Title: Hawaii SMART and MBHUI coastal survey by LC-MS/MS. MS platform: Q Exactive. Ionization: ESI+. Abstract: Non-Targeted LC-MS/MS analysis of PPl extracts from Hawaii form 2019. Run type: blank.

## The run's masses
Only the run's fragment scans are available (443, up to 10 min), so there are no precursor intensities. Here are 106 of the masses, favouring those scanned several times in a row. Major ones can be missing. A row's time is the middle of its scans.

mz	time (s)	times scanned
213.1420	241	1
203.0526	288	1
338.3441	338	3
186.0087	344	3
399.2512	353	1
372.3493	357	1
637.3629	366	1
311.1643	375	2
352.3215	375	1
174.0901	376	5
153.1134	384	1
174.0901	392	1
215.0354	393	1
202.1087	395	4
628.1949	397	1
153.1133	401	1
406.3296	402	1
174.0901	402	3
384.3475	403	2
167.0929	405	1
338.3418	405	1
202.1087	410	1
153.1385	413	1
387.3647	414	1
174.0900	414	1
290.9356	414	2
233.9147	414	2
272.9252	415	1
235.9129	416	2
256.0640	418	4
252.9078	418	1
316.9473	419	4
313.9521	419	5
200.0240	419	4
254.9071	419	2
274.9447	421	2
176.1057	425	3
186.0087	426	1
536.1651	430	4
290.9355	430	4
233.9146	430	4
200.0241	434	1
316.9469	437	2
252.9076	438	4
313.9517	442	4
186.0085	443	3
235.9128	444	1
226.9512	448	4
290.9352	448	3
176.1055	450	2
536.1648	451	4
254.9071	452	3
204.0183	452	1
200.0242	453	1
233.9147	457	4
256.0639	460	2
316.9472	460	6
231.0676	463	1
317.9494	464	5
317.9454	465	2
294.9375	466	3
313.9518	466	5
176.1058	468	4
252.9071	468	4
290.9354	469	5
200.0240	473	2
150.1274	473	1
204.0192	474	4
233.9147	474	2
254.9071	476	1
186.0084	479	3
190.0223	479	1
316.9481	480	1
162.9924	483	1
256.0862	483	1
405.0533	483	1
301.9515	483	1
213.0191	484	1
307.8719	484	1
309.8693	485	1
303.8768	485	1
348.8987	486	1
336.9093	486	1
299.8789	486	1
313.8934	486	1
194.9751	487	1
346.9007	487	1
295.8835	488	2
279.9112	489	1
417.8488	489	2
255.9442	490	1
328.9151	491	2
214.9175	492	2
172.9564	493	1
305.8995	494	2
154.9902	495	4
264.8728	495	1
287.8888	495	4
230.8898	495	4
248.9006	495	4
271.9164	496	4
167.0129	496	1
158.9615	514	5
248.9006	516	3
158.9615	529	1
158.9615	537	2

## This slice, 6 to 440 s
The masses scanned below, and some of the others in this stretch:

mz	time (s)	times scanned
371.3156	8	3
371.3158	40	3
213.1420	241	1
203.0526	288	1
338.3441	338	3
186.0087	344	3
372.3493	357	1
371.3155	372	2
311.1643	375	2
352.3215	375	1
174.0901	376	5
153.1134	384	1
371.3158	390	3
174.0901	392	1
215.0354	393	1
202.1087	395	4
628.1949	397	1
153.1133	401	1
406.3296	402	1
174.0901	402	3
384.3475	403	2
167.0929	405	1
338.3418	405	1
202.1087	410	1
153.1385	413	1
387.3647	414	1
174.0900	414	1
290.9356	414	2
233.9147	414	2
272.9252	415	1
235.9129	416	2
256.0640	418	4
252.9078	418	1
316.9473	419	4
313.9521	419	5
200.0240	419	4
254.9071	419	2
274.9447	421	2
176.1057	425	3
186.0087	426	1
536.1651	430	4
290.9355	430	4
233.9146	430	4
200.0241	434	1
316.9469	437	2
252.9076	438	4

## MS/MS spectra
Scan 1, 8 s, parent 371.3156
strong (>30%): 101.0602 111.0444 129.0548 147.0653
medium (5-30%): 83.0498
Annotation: Ion C22H43O4+, likely [M+H]+ of C22H42O4; structure open.
Fragment ions:
  83.0498 C5H7O+
  101.0602 C5H9O2+
  111.0444 C6H7O2+
  129.0548 C6H9O3+
  147.0653 C6H11O4+

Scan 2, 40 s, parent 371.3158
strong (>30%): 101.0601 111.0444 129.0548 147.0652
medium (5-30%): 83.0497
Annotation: Ion C22H43O4+, likely [M+H]+ of C22H42O4; structure open. Likely class: Fatty Acyls.
Fragment ions:
  83.0497 C5H7O+
  101.0601 C5H9O2+
  111.0444 C6H7O2+
  129.0548 C6H9O3+
  147.0652 C6H11O4+

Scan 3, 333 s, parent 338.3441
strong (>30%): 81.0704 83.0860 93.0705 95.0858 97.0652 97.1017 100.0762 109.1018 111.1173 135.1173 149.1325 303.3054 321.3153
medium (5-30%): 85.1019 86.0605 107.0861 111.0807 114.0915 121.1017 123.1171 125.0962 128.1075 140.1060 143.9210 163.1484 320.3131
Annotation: By mass alone: 135.1173 C10H15+, 128.1075 C7H14NO+, 125.0962 C8H13O+, 123.1171 C9H15+, 121.1017 C9H13+, 114.0915 C6H12NO+, 111.1173 C8H15+, 111.0807 C7H11O+, 109.1018 C8H13+, 107.0861 C8H11+, 100.0762 C5H10NO+, 97.1017 C7H13+, 97.0652 C6H9O+, 95.0858 C7H11+, 93.0705 C7H9+, 86.0605 C4H8NO+, 85.1019 C6H13+, 83.0860 C6H11+, 81.0704 C6H9+.

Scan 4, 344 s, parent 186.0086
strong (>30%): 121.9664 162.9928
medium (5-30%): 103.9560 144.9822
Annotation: Likely inorganic or metal-containing ion.

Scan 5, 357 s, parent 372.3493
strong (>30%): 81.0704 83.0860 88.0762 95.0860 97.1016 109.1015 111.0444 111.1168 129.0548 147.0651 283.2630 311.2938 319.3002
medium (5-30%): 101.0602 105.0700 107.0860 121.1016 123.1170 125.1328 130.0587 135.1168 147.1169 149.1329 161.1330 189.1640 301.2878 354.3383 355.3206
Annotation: By mass alone: 161.1330 C12H17+, 149.1329 C11H17+, 147.1169 C11H15+, 135.1168 C10H15+, 129.0548 C6H9O3+, 125.1328 C9H17+, 123.1170 C9H15+, 121.1016 C9H13+, 111.1168 C8H15+, 111.0444 C6H7O2+, 109.1015 C8H13+, 107.0860 C8H11+, 105.0700 C8H9+, 101.0602 C5H9O2+, 97.1016 C7H13+, 95.0860 C7H11+, 88.0762 C4H10NO+, 83.0860 C6H11+, 81.0704 C6H9+.

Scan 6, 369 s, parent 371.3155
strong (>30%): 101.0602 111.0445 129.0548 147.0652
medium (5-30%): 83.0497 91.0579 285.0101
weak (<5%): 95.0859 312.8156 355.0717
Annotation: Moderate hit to Di(2-ethylhexyl) adipate, CCCCC(CC)COC(=O)CCCCC(=O)OCC(CC)CCCC; C22H42O4 as [M+H]+. The formula is firmer than the structure.
Fragment ions:
  83.0497 C5H7O+
  101.0602 C5H9O2+
  111.0445 C6H7O2+
  129.0548 C6H9O3+
  147.0652 C6H11O4+

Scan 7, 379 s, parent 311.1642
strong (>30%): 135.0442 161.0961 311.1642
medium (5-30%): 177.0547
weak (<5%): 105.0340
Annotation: Putatively Avobenzone (C20H22O3, [M+H]+): COc1ccc(C(=O)CC(=O)c2ccc(C(C)(C)C)cc2)cc1.
Fragment ions:
  105.0340 C7H5O+ benzoyl
  135.0442 C8H7O2+ methylenedioxybenzyl or methoxybenzoyl
  161.0961 C11H13O+ (loss of C9H10O2)
  177.0547 C10H9O3+ (loss of C10H14)
  311.1642 precursor

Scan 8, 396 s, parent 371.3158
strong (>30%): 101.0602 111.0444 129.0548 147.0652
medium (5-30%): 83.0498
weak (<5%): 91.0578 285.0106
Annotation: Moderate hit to Di(2-ethylhexyl) adipate, CCCCC(CC)COC(=O)CCCCC(=O)OCC(CC)CCCC; C22H42O4 as [M+H]+. The formula is firmer than the structure.
Fragment ions:
  83.0498 C5H7O+
  101.0602 C5H9O2+
  111.0444 C6H7O2+
  129.0548 C6H9O3+
  147.0652 C6H11O4+

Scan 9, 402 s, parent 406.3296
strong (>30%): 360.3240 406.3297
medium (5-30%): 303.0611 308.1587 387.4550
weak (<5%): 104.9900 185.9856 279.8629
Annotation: Ion C23H45NNaO3+, likely [M+Na]+ of C23H45NO3; structure open. Another ion of the same compound would help confirm this.
Fragment ions:
  360.3240 C22H43NNaO+ (loss of CH2O2)
  406.3297 precursor

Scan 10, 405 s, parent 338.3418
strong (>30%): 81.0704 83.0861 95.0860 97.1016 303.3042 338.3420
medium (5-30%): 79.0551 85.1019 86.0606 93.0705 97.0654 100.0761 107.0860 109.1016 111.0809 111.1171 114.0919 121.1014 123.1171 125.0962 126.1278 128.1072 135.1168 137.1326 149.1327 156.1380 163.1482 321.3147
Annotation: The ion is C22H44NO+.
Fragment ions:
  79.0551 C6H7+
  81.0704 C6H9+
  83.0861 C6H11+
  85.1019 C6H13+
  86.0606 C4H8NO+
  93.0705 C7H9+
  95.0860 C7H11+
  97.0654 C6H9O+
  97.1016 C7H13+
  100.0761 C5H10NO+
  107.0860 C8H11+
  109.1016 C8H13+
  111.0809 C7H11O+
  111.1171 C8H15+
  114.0919 C6H12NO+
  121.1014 C9H13+
  123.1171 C9H15+
  125.0962 C8H13O+
  126.1278 C8H16N+
  128.1072 C7H14NO+
  135.1168 C10H15+
  137.1326 C10H17+
  149.1327 C11H17+
  156.1380 C9H18NO+ (loss of C13H26)
  163.1482 C12H19+
  338.3420 precursor

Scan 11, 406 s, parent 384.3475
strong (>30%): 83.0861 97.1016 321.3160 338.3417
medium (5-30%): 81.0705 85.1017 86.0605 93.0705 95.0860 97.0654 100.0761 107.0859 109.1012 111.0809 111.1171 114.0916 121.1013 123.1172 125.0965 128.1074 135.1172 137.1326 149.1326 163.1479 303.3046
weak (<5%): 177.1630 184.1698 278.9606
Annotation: Comes out with scan 9, and the two masses fit one molecule, C23H45NO3, as [M+Na]+ there and [M+H]+ here. That would make the ion C23H46NO3+.
Fragment ions:
  81.0705 C6H9+
  83.0861 C6H11+
  85.1017 C6H13+
  86.0605 C4H8NO+
  93.0705 C7H9+
  95.0860 C7H11+
  97.0654 C6H9O+
  97.1016 C7H13+
  100.0761 C5H10NO+
  107.0859 C8H11+
  109.1012 C8H13+
  111.0809 C7H11O+
  111.1171 C8H15+
  114.0916 C6H12NO+
  121.1013 C9H13+
  123.1172 C9H15+
  125.0965 C8H13O+
  128.1074 C7H14NO+
  135.1172 C10H15+
  137.1326 C10H17+
  149.1326 C11H17+
  163.1479 C12H19+
  184.1698 C11H22NO+
  321.3160 C22H41O+ (loss of CH5NO2)

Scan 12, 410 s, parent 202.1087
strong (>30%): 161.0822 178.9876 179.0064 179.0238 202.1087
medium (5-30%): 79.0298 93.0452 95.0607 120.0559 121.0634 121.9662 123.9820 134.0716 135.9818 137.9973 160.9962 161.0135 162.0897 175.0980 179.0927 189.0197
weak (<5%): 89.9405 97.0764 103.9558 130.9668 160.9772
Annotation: Best ion formula, uncertain: C10H12N5+. Some main peaks are unassigned, so the spectrum may be mixed.

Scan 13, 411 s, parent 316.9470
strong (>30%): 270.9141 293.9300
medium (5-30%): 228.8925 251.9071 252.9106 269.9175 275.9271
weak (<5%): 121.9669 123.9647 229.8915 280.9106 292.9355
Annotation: Likely inorganic or metal-containing ion.

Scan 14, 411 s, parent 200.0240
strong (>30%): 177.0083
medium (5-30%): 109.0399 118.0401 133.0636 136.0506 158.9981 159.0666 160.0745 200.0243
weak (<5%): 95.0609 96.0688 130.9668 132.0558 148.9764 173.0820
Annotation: Probably not a sample metabolite as such: iron adduct ion, FeC6H12N2O2+.

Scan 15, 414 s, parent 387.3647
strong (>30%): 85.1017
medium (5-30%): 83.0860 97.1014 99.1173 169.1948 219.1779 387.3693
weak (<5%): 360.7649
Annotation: By mass alone: 99.1173 C7H15+, 97.1014 C7H13+, 85.1017 C6H13+, 83.0860 C6H11+.

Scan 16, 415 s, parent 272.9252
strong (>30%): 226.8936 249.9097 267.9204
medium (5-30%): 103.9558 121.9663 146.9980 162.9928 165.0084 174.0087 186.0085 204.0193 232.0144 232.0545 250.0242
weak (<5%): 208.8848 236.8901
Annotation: Likely inorganic or metal-containing ion.

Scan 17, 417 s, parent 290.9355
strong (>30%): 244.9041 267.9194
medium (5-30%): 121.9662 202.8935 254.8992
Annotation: Likely inorganic or metal-containing ion.

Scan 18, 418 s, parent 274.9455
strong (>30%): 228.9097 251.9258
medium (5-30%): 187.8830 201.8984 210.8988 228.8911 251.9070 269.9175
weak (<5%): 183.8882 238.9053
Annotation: Likely inorganic or metal-containing ion.

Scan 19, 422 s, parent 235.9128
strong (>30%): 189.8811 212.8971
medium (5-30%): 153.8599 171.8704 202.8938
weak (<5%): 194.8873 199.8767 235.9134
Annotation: Likely inorganic or metal-containing ion.

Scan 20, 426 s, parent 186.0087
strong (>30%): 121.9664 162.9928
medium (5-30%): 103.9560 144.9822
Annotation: Likely inorganic or metal-containing ion.

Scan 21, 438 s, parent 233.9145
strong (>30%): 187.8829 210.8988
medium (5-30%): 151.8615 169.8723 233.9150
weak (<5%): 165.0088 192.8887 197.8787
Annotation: Likely inorganic or metal-containing ion.

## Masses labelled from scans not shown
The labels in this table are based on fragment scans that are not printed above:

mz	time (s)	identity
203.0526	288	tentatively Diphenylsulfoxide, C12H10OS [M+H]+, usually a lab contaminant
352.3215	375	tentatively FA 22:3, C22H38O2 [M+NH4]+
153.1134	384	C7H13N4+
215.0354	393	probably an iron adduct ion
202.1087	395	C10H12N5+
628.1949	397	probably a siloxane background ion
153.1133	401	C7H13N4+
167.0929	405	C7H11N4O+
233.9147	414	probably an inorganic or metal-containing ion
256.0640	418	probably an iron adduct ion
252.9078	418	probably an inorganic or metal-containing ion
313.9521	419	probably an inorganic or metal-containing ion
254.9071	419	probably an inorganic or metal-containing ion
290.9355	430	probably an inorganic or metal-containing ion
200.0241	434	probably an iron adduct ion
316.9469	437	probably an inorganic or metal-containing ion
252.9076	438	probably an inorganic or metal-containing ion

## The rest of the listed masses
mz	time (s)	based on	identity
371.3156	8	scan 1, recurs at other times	probably C22H42O4 [M+H]+ (perhaps background, or a peak's tail)
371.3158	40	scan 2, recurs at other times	probably C22H42O4 [M+H]+ (perhaps background, or a peak's tail)
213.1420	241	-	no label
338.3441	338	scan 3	no label
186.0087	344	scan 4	probably an inorganic or metal-containing ion
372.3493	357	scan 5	no label
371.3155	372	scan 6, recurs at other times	tentatively Di(2-ethylhexyl) adipate or an isomer, C22H42O4 [M+H]+, usually a lab contaminant (perhaps background, or a peak's tail)
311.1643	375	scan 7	putatively Avobenzone, C20H22O3 [M+H]+
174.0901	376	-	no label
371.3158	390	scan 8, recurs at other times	tentatively Di(2-ethylhexyl) adipate or an isomer, C22H42O4 [M+H]+, usually a lab contaminant (perhaps background, or a peak's tail)
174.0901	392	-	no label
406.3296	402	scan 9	probably C23H45NO3 [M+Na]+
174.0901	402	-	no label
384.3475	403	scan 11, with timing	probably [M+H]+ of the molecule that gives 406.3296 (C23H45NO3)
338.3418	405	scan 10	C22H44NO+
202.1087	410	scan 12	tentatively C10H12N5+ (the spectrum may be mixed)
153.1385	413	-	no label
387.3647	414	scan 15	no label
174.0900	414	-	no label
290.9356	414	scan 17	probably an inorganic or metal-containing ion
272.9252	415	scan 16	probably an inorganic or metal-containing ion
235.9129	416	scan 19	probably an inorganic or metal-containing ion
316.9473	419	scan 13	probably an inorganic or metal-containing ion
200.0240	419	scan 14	probably an iron adduct ion
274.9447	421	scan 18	probably an inorganic or metal-containing ion
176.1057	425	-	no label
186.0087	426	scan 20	probably an inorganic or metal-containing ion
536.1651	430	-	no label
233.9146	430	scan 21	probably an inorganic or metal-containing ion

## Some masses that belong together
- At 402 s, 2 masses probably come from one molecule, C23H45NO3: 406.3296 [M+Na]+ and 384.3475 [M+H]+.